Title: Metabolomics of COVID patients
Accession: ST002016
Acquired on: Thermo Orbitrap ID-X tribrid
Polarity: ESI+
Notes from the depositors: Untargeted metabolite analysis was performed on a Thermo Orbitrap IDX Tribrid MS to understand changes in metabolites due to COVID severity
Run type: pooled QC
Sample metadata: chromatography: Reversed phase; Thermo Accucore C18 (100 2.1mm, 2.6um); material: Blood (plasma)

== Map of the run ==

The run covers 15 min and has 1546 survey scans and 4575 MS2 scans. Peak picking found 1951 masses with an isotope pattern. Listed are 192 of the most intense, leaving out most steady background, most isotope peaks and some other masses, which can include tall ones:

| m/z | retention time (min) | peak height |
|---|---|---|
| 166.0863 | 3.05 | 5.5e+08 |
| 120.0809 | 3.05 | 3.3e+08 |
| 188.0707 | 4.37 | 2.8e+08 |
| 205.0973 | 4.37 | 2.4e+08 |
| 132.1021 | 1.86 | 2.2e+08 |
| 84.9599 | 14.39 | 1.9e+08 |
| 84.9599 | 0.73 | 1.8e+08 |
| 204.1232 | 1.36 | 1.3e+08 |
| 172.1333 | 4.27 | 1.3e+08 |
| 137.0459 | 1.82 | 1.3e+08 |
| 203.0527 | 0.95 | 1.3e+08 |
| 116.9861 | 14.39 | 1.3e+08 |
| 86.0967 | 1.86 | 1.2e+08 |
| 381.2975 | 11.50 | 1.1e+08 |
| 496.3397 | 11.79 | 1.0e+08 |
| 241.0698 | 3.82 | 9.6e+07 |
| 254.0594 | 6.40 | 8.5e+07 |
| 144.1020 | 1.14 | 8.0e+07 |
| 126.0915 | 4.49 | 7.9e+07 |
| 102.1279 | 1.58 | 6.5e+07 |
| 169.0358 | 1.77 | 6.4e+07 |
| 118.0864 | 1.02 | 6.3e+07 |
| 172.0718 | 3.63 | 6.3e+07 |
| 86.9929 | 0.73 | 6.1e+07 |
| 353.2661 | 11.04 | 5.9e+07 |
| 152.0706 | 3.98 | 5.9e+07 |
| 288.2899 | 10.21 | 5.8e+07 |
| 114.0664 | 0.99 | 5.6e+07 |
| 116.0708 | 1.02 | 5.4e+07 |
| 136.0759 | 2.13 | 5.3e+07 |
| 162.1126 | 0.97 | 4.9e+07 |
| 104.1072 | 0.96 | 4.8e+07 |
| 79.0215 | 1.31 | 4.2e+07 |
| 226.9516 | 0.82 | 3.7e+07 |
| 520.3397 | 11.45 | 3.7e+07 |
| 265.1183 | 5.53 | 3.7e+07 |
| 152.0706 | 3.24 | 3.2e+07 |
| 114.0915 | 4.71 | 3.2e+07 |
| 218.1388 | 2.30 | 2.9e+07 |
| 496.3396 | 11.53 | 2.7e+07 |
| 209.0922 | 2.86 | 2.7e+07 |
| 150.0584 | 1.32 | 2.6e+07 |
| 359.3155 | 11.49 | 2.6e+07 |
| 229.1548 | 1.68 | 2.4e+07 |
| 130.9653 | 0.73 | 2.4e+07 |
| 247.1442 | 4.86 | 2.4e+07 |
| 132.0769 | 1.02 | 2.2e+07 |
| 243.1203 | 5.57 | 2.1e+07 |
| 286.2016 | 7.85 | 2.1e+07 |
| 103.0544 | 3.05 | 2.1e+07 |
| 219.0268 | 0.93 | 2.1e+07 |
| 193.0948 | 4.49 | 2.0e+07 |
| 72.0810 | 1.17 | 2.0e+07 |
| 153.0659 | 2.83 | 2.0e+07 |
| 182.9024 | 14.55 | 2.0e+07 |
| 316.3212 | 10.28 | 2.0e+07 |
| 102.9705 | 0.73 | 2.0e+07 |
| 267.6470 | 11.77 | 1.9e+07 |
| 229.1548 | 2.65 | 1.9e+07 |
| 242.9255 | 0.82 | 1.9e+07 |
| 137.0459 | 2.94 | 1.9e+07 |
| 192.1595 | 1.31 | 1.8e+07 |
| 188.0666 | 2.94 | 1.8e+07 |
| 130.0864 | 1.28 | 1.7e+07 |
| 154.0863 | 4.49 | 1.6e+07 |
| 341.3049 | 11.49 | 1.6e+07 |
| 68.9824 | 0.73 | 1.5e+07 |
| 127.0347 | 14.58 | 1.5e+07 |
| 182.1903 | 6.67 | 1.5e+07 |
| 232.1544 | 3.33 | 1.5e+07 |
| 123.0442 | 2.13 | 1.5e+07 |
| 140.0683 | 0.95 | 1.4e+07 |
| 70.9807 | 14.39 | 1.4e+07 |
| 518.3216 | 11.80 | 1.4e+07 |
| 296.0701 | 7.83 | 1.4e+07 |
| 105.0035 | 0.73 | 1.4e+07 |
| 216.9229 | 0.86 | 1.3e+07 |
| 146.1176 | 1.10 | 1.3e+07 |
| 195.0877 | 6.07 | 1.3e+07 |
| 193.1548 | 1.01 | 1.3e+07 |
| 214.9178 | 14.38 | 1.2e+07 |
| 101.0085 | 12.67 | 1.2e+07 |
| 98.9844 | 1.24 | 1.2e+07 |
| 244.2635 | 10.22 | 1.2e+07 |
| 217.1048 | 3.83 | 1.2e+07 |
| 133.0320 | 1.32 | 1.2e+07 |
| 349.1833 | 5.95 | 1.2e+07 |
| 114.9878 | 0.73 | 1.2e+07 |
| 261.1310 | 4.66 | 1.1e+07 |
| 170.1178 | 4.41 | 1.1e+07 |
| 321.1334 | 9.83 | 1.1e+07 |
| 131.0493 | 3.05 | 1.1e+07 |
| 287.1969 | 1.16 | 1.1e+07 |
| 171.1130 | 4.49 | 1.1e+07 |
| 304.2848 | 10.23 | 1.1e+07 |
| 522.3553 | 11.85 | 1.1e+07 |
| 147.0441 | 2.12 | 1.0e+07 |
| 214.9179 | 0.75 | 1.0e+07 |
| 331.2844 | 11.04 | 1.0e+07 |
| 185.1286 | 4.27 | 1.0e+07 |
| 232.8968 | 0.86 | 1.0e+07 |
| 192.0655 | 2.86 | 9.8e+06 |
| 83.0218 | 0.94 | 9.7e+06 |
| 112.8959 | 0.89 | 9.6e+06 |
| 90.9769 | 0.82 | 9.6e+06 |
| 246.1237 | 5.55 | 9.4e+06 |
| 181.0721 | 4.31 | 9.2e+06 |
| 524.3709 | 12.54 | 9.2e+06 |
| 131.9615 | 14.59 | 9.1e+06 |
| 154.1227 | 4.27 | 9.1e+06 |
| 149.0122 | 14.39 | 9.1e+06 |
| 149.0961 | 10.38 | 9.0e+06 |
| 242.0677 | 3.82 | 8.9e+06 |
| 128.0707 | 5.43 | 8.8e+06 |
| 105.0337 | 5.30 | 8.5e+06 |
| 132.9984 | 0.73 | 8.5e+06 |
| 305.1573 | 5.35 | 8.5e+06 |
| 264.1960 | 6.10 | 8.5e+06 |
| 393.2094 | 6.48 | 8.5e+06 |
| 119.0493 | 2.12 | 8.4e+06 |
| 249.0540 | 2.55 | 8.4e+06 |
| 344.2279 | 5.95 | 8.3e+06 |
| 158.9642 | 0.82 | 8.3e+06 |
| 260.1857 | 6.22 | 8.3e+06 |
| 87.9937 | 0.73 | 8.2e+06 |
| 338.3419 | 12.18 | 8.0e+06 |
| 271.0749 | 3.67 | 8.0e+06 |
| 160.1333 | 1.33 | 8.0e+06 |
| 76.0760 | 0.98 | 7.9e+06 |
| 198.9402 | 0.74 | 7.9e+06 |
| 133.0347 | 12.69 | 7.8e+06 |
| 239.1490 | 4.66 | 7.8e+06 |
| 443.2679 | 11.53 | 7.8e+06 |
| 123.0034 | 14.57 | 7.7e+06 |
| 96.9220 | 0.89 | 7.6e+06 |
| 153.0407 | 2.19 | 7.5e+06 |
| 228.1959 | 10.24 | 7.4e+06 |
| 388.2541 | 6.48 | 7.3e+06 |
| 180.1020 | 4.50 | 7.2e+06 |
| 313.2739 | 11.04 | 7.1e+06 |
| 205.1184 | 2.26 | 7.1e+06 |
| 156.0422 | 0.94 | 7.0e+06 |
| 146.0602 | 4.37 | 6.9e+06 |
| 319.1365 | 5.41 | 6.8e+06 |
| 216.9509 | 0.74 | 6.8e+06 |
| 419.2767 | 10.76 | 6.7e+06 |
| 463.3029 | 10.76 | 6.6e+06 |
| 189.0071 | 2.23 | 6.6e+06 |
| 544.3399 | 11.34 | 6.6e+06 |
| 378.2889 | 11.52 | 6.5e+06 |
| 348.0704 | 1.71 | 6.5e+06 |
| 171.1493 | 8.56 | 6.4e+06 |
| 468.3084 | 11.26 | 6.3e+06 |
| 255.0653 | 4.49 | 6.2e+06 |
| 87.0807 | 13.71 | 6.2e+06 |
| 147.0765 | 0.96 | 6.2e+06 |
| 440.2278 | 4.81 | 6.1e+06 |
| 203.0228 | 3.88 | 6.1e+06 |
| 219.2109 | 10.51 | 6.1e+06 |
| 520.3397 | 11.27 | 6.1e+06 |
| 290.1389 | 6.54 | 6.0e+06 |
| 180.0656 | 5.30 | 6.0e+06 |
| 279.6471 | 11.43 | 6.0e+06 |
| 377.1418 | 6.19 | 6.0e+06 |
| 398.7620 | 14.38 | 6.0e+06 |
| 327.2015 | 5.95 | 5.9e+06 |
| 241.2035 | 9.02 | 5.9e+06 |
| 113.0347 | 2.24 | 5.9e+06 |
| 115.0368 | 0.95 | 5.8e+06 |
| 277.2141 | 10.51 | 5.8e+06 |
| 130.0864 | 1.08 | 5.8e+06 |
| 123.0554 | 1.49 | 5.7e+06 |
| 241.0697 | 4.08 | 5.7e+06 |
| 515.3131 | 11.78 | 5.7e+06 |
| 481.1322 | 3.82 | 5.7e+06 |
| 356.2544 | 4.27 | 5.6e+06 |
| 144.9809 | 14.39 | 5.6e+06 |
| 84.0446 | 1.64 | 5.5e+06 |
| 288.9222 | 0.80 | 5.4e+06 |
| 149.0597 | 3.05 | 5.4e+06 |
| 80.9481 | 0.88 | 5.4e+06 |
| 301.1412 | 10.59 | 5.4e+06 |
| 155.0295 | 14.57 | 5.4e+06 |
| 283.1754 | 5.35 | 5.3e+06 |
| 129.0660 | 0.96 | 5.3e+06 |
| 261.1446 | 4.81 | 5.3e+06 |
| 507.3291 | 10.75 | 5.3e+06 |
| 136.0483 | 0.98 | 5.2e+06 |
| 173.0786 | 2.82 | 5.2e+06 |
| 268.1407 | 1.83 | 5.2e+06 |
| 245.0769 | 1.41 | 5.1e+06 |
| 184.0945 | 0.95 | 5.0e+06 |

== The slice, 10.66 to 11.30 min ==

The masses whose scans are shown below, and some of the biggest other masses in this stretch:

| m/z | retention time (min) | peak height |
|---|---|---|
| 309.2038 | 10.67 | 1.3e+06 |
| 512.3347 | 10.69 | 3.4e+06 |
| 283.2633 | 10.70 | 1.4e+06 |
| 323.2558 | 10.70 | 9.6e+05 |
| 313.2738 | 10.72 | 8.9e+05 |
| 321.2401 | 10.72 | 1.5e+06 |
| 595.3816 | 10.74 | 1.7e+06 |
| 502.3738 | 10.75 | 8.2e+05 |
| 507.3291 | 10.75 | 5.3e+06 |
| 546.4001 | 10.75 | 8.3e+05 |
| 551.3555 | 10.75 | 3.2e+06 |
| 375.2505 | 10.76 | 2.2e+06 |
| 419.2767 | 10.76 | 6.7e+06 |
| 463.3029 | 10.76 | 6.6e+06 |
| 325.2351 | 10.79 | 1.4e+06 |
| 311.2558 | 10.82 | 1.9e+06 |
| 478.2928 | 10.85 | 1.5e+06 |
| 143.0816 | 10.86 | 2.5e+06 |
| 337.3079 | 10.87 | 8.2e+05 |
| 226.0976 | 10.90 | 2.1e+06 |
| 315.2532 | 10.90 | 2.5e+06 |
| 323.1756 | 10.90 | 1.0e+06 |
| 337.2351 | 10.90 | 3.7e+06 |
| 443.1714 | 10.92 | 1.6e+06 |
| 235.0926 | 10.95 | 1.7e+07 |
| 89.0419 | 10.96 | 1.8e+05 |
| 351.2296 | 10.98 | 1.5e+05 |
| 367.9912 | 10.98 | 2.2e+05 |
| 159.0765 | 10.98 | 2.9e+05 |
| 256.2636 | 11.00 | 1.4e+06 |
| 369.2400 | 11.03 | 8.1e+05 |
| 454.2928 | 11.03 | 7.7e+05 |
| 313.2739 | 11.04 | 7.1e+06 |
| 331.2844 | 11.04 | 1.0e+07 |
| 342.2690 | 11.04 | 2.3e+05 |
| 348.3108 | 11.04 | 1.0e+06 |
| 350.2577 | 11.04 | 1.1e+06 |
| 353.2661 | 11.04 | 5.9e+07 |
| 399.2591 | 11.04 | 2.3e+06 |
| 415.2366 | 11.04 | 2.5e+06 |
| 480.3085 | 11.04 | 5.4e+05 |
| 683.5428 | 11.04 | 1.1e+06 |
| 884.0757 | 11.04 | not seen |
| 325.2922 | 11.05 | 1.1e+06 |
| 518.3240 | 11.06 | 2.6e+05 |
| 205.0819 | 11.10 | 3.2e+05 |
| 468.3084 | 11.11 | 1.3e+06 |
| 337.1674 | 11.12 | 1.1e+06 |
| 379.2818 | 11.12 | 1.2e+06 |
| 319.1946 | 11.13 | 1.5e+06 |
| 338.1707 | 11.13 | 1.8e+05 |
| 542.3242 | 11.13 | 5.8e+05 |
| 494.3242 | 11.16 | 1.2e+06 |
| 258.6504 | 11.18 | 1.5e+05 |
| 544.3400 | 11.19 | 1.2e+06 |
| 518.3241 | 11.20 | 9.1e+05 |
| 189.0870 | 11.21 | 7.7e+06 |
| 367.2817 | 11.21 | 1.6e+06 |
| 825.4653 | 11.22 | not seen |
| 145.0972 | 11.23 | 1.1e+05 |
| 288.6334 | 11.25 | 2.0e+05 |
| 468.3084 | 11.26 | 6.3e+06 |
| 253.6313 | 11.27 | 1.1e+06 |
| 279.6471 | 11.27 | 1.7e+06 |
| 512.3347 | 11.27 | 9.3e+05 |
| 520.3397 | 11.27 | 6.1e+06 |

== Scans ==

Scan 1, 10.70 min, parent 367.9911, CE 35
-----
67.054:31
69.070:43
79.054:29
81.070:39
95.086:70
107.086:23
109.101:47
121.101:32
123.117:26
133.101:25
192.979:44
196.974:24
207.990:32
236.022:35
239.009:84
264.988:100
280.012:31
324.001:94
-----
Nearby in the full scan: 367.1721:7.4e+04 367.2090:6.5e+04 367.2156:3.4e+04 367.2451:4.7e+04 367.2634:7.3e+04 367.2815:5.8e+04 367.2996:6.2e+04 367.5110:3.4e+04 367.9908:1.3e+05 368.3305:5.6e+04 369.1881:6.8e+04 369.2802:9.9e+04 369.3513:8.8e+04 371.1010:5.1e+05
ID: Reads as iron adduct ion (FeC9H14NO11+). A better scan would help confirm this. Estimated probability 0.82. The spectrum may be mixed.

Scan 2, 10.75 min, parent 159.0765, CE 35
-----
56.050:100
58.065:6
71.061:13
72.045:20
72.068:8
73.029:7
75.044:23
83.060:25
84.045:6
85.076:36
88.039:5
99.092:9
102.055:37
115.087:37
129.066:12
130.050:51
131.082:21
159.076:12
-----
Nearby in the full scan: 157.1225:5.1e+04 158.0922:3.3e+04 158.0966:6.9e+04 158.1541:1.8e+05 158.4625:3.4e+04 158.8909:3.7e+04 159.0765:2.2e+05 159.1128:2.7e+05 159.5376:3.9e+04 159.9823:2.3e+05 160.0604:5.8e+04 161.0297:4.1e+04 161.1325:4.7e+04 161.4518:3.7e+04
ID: The ion is C6H11N2O3+. Estimated probability 0.99.
Peak assignments:
- 159.076: precursor
- 131.082: C5H11N2O2+
- 130.050: C5H8NO3+
- 129.066: C5H9N2O2+
- 115.087: C5H11N2O+
- 102.055: C4H8NO2+
- 88.039: C3H6NO2+
- 85.076: C4H9N2+
- 84.045: C4H6NO+
- 83.060: C4H7N2+
- 75.044: C3H7O2+
- 73.029: C3H5O2+
- 72.045: C3H6NO+
- 71.061: C3H7N2+
- 58.065: C3H8N+
- 56.050: C3H6N+

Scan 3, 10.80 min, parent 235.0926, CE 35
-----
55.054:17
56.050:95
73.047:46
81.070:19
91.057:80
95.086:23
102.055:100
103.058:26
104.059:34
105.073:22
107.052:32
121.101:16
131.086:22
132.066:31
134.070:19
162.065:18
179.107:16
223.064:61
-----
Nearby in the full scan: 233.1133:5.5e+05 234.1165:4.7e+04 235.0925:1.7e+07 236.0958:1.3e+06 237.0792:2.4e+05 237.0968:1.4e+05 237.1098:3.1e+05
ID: Tentatively Ethylenediaminetriacetic acid, O=C(O)CNCCN(CC(=O)O)CC(=O)O or a related isomer (C8H14N2O6, [M+H]+).

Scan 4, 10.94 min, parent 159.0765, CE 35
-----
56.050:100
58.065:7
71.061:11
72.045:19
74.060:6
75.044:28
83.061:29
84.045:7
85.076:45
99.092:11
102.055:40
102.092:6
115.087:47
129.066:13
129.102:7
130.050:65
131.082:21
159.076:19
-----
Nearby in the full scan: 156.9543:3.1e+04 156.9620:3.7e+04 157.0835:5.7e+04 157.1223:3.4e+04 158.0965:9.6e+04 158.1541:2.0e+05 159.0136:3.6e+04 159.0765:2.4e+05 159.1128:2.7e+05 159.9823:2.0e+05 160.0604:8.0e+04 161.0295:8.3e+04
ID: The ion is C6H11N2O3+. Estimated probability 0.99.
Peak assignments:
- 159.076: precursor
- 131.082: C5H11N2O2+
- 130.050: C5H8NO3+
- 129.066: C5H9N2O2+
- 115.087: C5H11N2O+
- 102.055: C4H8NO2+
- 85.076: C4H9N2+
- 84.045: C4H6NO+
- 83.061: C4H7N2+
- 75.044: C3H7O2+
- 74.060: C3H8NO+
- 72.045: C3H6NO+
- 71.061: C3H7N2+
- 58.065: C3H8N+
- 56.050: C3H6N+

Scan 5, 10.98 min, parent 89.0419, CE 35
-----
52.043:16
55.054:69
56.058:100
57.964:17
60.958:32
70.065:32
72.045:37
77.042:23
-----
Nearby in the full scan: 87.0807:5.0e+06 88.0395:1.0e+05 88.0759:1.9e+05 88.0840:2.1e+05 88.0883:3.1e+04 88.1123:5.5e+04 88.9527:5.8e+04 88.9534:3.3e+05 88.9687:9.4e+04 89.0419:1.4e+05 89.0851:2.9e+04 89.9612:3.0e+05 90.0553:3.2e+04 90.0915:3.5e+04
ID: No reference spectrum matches. Formula: undetermined. Mass differences fit H2S to 55.054. By mass alone: 55.054 C4H7+. The spectrum may be mixed.

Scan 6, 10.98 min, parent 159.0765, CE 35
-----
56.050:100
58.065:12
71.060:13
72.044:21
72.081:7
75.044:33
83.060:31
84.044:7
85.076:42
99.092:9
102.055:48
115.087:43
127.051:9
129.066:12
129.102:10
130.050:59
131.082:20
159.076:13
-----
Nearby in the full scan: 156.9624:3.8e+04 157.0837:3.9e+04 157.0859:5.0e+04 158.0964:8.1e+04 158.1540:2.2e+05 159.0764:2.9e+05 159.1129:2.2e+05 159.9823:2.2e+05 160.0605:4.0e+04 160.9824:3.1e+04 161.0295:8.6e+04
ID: The ion is C6H11N2O3+. Estimated probability 0.99.
Peak assignments:
- 159.076: precursor
- 131.082: C5H11N2O2+
- 130.050: C5H8NO3+
- 129.066: C5H9N2O2+
- 127.051: C5H7N2O2+
- 115.087: C5H11N2O+
- 102.055: C4H8NO2+
- 85.076: C4H9N2+
- 84.044: C4H6NO+
- 83.060: C4H7N2+
- 75.044: C3H7O2+
- 72.081: C4H10N+
- 72.044: C3H6NO+
- 71.060: C3H7N2+
- 58.065: C3H8N+
- 56.050: C3H6N+

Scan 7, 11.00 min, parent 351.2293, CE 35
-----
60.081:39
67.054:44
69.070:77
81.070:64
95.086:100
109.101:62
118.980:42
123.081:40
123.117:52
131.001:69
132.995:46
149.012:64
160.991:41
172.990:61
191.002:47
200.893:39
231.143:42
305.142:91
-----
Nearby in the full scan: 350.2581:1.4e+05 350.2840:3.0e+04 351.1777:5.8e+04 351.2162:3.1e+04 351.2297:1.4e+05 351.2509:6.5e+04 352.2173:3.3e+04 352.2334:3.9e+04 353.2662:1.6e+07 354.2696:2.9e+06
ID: Ion formula probably C19H36KO3+. Another ion of the same compound would help confirm this. The spectrum may be mixed.

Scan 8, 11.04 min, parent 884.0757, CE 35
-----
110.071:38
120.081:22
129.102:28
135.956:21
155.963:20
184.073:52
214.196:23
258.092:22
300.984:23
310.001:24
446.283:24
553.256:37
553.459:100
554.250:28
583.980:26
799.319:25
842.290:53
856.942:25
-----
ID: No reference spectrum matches. Formula: undetermined. By mass alone: 129.102 C6H13N2O+, 120.081 C8H10N+, 110.071 C5H8N3+. Often a marker: 120.081 (phenylalanine immonium), 110.071 (histidine immonium); isomers are possible.

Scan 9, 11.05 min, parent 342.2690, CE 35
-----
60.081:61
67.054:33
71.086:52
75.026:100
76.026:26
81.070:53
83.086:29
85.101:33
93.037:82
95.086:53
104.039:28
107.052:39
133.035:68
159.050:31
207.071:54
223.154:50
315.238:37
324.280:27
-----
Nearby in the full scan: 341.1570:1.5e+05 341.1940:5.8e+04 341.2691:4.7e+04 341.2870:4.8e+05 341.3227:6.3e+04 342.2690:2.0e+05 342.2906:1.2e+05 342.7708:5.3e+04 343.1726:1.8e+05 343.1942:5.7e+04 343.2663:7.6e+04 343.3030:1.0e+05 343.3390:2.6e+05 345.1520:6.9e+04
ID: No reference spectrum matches. Formula: undetermined. By mass alone: 95.086 C7H11+, 85.101 C6H13+, 83.086 C6H11+, 81.070 C6H9+, 71.086 C5H11+, 67.054 C5H7+, 60.081 C3H10N+.

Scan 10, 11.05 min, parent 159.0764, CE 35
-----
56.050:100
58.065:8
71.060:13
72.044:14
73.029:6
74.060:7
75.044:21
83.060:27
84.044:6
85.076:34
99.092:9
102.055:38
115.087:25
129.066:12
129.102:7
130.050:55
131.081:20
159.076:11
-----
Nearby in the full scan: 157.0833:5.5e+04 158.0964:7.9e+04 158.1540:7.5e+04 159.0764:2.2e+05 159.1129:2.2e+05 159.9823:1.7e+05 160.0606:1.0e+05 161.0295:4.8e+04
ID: The ion is C6H11N2O3+. Estimated probability 0.99.
Peak assignments:
- 159.076: precursor
- 131.081: C5H11N2O2+
- 130.050: C5H8NO3+
- 129.066: C5H9N2O2+
- 115.087: C5H11N2O+
- 102.055: C4H8NO2+
- 85.076: C4H9N2+
- 84.044: C4H6NO+
- 83.060: C4H7N2+
- 75.044: C3H7O2+
- 74.060: C3H8NO+
- 73.029: C3H5O2+
- 72.044: C3H6NO+
- 71.060: C3H7N2+
- 58.065: C3H8N+
- 56.050: C3H6N+

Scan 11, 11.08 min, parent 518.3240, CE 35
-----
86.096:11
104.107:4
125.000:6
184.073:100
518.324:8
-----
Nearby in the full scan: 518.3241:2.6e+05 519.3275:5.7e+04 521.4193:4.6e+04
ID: The ion is C24H50NNaO7P+. Estimated probability 0.97. Likely class: Glycerophospholipids. Another ion of the same compound would help confirm this.
Peak assignments:
- 518.324: precursor
- 86.096: C5H12N+

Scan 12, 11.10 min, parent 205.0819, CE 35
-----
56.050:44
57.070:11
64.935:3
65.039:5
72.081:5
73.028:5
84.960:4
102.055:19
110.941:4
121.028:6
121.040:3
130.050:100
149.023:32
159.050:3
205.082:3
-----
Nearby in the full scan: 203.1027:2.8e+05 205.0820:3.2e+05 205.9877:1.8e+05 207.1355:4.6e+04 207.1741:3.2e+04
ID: Likely formula C7H12N2O5 ([M+H]+, ion C7H13N2O5+). Estimated probability 0.91. Likely class: Carboxylic acids and derivatives.
Peak assignments:
- 205.082: precursor
- 130.050: C5H8NO3+
- 102.055: C4H8NO2+
- 73.028: C3H5O2+
- 72.081: C4H10N+
- 65.039: C5H5+
- 57.070: C4H9+
- 56.050: C3H6N+
Candidates for C7H12N2O5 [M+H]+, with the chance of each:
- O=CN(CCNCC(=O)O)CC(=O)O (in silico) (18%)
- glycyl-glutamate, NCC(=O)NC(CCC(=O)O)C(=O)O (4%)
- not listed (78%)

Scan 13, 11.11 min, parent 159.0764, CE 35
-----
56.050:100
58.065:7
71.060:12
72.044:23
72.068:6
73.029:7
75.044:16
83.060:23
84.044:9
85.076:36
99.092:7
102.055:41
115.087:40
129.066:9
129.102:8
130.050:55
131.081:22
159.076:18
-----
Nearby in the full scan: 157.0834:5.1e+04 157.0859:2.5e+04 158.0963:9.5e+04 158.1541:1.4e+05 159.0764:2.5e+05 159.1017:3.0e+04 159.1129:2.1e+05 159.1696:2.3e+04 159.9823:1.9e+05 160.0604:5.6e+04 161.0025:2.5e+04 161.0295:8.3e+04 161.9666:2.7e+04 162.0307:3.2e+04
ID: The ion is C6H11N2O3+. Estimated probability 0.99.
Peak assignments:
- 159.076: precursor
- 131.081: C5H11N2O2+
- 130.050: C5H8NO3+
- 129.066: C5H9N2O2+
- 115.087: C5H11N2O+
- 102.055: C4H8NO2+
- 85.076: C4H9N2+
- 84.044: C4H6NO+
- 83.060: C4H7N2+
- 75.044: C3H7O2+
- 73.029: C3H5O2+
- 72.044: C3H6NO+
- 71.060: C3H7N2+
- 58.065: C3H8N+
- 56.050: C3H6N+

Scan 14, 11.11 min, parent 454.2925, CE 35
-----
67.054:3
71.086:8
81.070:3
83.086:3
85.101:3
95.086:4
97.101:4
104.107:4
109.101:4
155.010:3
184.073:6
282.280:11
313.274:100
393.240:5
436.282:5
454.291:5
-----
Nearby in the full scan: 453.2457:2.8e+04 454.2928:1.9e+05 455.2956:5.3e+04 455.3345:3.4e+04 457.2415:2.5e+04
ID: The ion is C21H45NO7P+. Estimated probability 1.00. Likely class: Glycerophospholipids.
Peak assignments:
- 454.291: precursor
- 436.282: C21H43NO6P+
- 393.240: C19H38O6P+
- 313.274: C19H37O3+
- 282.280: C18H36NO+
- 184.073: C5H15NO4P+
- 109.101: C8H13+
- 104.107: C5H14NO+
- 95.086: C7H11+
- 71.086: C5H11+

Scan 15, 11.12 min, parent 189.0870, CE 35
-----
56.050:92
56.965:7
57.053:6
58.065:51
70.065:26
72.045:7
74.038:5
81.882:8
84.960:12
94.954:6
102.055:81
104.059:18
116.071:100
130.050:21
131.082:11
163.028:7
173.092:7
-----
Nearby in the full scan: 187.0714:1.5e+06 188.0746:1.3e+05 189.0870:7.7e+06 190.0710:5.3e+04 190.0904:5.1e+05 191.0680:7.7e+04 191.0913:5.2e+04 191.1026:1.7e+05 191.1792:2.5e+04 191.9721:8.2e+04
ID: The ion is C7H13N2O4+. Estimated probability 0.99.
Peak assignments:
- 131.082: C5H11N2O2+
- 130.050: C5H8NO3+
- 116.071: C5H10NO2+
- 102.055: C4H8NO2+
- 72.045: C3H6NO+
- 70.065: C4H8N+
- 58.065: C3H8N+
- 56.050: C3H6N+

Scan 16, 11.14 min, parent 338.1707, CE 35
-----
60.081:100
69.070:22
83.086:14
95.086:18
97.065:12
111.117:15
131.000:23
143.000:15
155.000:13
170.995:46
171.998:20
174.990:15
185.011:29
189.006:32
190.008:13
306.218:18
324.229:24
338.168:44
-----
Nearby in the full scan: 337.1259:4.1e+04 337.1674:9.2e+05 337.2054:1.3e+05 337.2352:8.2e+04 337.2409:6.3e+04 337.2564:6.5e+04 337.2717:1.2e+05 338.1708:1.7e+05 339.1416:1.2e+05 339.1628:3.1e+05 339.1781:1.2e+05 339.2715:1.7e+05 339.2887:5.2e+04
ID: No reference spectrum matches. Formula: undetermined. By mass alone: 111.117 C8H15+, 97.065 C6H9O+, 95.086 C7H11+, 83.086 C6H11+, 69.070 C5H9+, 60.081 C3H10N+.

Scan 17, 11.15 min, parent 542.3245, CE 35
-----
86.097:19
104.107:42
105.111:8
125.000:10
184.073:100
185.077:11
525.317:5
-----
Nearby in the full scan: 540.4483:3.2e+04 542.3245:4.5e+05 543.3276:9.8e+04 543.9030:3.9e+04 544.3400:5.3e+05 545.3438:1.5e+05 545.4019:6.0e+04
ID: Lipid: LPC 20:5 (C28H48NO7P, [M+H]+). The chain is known only by its carbons and double bonds.
Peak assignments:
- 184.073: C5H15NO4P+
- 125.000: C2H6O4P+
- 104.107: C5H14NO+
- 86.097: C5H12N+

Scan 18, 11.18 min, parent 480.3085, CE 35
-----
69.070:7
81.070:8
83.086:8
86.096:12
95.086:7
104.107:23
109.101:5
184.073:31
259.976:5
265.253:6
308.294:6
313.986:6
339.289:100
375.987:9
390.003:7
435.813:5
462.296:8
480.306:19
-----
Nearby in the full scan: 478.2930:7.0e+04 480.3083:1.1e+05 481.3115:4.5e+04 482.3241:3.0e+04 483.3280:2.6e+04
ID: The ion is C23H47NO7P+. Estimated probability 1.00. Likely class: Glycerophospholipids.
Peak assignments:
- 480.306: precursor
- 339.289: C21H39O3+
- 265.253: C18H33O+
- 184.073: C5H15NO4P+
- 109.101: C8H13+
- 104.107: C5H14NO+
- 95.086: C7H11+
- 86.096: C5H12N+
- 83.086: C6H11+
- 81.070: C6H9+
- 69.070: C5H9+

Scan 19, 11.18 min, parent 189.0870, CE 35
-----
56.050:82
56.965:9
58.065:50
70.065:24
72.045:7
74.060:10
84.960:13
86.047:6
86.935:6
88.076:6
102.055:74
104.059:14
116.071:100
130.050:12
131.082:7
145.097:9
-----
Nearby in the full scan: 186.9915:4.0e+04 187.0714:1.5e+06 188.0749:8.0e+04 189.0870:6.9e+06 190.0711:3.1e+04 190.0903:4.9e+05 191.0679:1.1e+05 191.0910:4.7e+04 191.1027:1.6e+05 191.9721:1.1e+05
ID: The ion is C7H13N2O4+. Estimated probability 0.98. Likely class: Carboxylic acids and derivatives.
Peak assignments:
- 145.097: C6H13N2O2+
- 131.082: C5H11N2O2+
- 130.050: C5H8NO3+
- 116.071: C5H10NO2+
- 102.055: C4H8NO2+
- 88.076: C4H10NO+
- 74.060: C3H8NO+
- 72.045: C3H6NO+
- 70.065: C4H8N+
- 58.065: C3H8N+
- 56.050: C3H6N+

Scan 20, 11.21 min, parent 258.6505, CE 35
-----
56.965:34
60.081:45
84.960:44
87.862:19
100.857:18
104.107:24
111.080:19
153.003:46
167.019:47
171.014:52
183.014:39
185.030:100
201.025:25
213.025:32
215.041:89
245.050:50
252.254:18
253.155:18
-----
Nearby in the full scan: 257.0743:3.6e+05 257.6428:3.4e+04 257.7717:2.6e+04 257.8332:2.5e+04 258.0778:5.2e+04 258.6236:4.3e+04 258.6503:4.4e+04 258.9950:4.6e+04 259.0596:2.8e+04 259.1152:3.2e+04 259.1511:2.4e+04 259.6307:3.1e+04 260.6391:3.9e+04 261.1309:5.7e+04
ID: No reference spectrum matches. Formula: undetermined. The spectrum may be mixed.

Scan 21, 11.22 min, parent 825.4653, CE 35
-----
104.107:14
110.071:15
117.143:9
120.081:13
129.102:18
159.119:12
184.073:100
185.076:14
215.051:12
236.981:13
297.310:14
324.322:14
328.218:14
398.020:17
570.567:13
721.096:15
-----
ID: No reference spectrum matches. Formula: undetermined. By mass alone: 129.102 C6H13N2O+, 120.081 C8H10N+, 110.071 C5H8N3+, 104.107 C5H14NO+.

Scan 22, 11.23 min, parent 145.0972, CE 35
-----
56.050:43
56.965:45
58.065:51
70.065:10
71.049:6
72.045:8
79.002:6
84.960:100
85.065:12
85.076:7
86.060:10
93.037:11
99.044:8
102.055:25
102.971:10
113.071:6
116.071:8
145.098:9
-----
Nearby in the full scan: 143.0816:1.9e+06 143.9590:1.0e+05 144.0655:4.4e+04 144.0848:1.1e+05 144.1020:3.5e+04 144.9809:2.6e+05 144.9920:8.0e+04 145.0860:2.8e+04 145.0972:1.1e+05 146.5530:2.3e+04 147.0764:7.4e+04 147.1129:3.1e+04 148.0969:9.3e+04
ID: Likely formula C6H12N2O2 ([M+H]+, ion C6H13N2O2+). Some main peaks are unassigned, so the spectrum may be mixed. The spectrum may be mixed.

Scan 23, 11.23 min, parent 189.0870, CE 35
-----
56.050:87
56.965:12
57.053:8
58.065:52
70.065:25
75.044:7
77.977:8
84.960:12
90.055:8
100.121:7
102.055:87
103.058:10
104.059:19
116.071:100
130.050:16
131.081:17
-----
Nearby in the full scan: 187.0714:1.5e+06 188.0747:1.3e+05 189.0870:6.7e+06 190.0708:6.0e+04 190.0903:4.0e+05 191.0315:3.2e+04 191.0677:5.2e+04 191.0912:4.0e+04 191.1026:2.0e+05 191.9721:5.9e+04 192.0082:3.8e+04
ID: The ion is C7H13N2O4+. Estimated probability 0.98. Likely class: Carboxylic acids and derivatives.
Peak assignments:
- 131.081: C5H11N2O2+
- 130.050: C5H8NO3+
- 116.071: C5H10NO2+
- 102.055: C4H8NO2+
- 90.055: C3H8NO2+
- 75.044: C3H7O2+
- 70.065: C4H8N+
- 58.065: C3H8N+
- 56.050: C3H6N+

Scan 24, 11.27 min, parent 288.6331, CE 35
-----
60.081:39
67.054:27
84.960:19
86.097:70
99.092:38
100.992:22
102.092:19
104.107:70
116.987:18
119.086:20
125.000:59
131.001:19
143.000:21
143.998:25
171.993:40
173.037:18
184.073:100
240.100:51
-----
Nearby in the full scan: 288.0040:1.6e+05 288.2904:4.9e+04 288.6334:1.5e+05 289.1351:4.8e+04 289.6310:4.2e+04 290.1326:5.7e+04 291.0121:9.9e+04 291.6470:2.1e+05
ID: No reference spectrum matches. Formula: undetermined. By mass alone: 86.097 C5H12N+, 67.054 C5H7+, 60.081 C3H10N+. The spectrum may be mixed.

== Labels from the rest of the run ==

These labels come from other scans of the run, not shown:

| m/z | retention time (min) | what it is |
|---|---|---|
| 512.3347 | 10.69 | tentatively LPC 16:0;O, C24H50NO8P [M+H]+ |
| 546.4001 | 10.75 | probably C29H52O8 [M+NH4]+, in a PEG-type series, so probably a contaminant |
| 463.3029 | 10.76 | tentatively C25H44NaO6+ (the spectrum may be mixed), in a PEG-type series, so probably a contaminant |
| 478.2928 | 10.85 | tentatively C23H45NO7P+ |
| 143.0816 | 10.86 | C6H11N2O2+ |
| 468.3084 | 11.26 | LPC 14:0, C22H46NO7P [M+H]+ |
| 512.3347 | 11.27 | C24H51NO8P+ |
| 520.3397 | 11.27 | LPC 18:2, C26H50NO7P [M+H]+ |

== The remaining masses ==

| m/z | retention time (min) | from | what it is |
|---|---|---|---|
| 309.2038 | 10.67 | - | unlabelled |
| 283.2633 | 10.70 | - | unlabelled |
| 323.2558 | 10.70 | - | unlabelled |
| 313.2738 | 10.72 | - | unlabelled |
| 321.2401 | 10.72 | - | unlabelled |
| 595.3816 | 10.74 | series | likely a PEG-type polymer or detergent, one of a series with steps of C2H4O |
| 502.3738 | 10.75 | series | likely a PEG-type polymer or detergent, one of a series with steps of C2H4O |
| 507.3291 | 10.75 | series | likely a PEG-type polymer or detergent, one of a series with steps of C2H4O |
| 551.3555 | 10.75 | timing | probably [M+Na]+ of the molecule that gives 546.4001 (C29H52O8), in a PEG-type series, so probably a contaminant |
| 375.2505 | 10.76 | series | likely a PEG-type polymer or detergent, one of a series with steps of C2H4O |
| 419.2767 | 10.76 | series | likely a PEG-type polymer or detergent, one of a series with steps of C2H4O |
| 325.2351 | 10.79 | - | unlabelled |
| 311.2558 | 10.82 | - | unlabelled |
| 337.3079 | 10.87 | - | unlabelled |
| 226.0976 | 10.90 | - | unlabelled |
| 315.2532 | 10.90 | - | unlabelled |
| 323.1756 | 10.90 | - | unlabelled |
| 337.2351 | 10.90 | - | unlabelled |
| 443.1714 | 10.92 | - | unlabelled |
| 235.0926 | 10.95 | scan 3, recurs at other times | tentatively Ethylenediaminetriacetic acid or an isomer, C8H14N2O6 [M+H]+ (perhaps background, or a peak's tail) |
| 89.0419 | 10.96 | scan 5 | unlabelled |
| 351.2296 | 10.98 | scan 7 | tentatively C19H36KO3+ (the spectrum may be mixed) |
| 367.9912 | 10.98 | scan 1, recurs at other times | probably an iron adduct ion (perhaps background, or a peak's tail) |
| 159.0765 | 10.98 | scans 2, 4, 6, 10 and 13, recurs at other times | C6H11N2O3+ (perhaps background, or a peak's tail) |
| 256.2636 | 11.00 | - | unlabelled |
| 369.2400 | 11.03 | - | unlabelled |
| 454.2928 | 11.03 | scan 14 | C21H45NO7P+ |
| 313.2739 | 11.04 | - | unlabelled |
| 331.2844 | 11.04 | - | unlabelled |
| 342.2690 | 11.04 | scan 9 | unlabelled |
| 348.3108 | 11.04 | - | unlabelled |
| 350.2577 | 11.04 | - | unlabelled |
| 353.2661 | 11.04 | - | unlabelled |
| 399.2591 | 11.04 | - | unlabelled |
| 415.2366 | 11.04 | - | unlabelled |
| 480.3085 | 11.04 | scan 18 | C23H47NO7P+ |
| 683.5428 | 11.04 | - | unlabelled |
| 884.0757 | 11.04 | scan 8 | unlabelled |
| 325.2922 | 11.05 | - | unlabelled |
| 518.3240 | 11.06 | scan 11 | probably C24H50NNaO7P+ |
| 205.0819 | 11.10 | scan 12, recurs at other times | probably C7H12N2O5 [M+H]+ (perhaps background, or a peak's tail) |
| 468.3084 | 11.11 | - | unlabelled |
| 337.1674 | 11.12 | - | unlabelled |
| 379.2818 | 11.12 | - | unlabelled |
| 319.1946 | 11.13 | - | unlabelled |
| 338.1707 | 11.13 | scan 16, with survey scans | probably an isotope peak of 337.1674 |
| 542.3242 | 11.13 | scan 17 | LPC 20:5, C28H48NO7P [M+H]+ |
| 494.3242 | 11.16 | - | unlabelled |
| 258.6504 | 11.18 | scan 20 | unlabelled |
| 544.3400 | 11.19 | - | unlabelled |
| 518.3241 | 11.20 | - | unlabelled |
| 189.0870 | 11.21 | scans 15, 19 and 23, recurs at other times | C7H13N2O4+ (perhaps background, or a peak's tail) |
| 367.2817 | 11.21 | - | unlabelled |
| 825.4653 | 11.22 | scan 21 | unlabelled |
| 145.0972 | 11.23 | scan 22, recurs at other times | probably C6H12N2O2 [M+H]+ (the spectrum may be mixed) (perhaps background, or a peak's tail) |
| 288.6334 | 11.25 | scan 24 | unlabelled |
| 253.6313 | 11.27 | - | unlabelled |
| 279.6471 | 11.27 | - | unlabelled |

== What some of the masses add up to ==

- At 10.75 min, 2 masses probably come from one molecule, C29H52O8, in a PEG-type series, so probably a contaminant: 546.4001 [M+NH4]+ and 551.3555 [M+Na]+.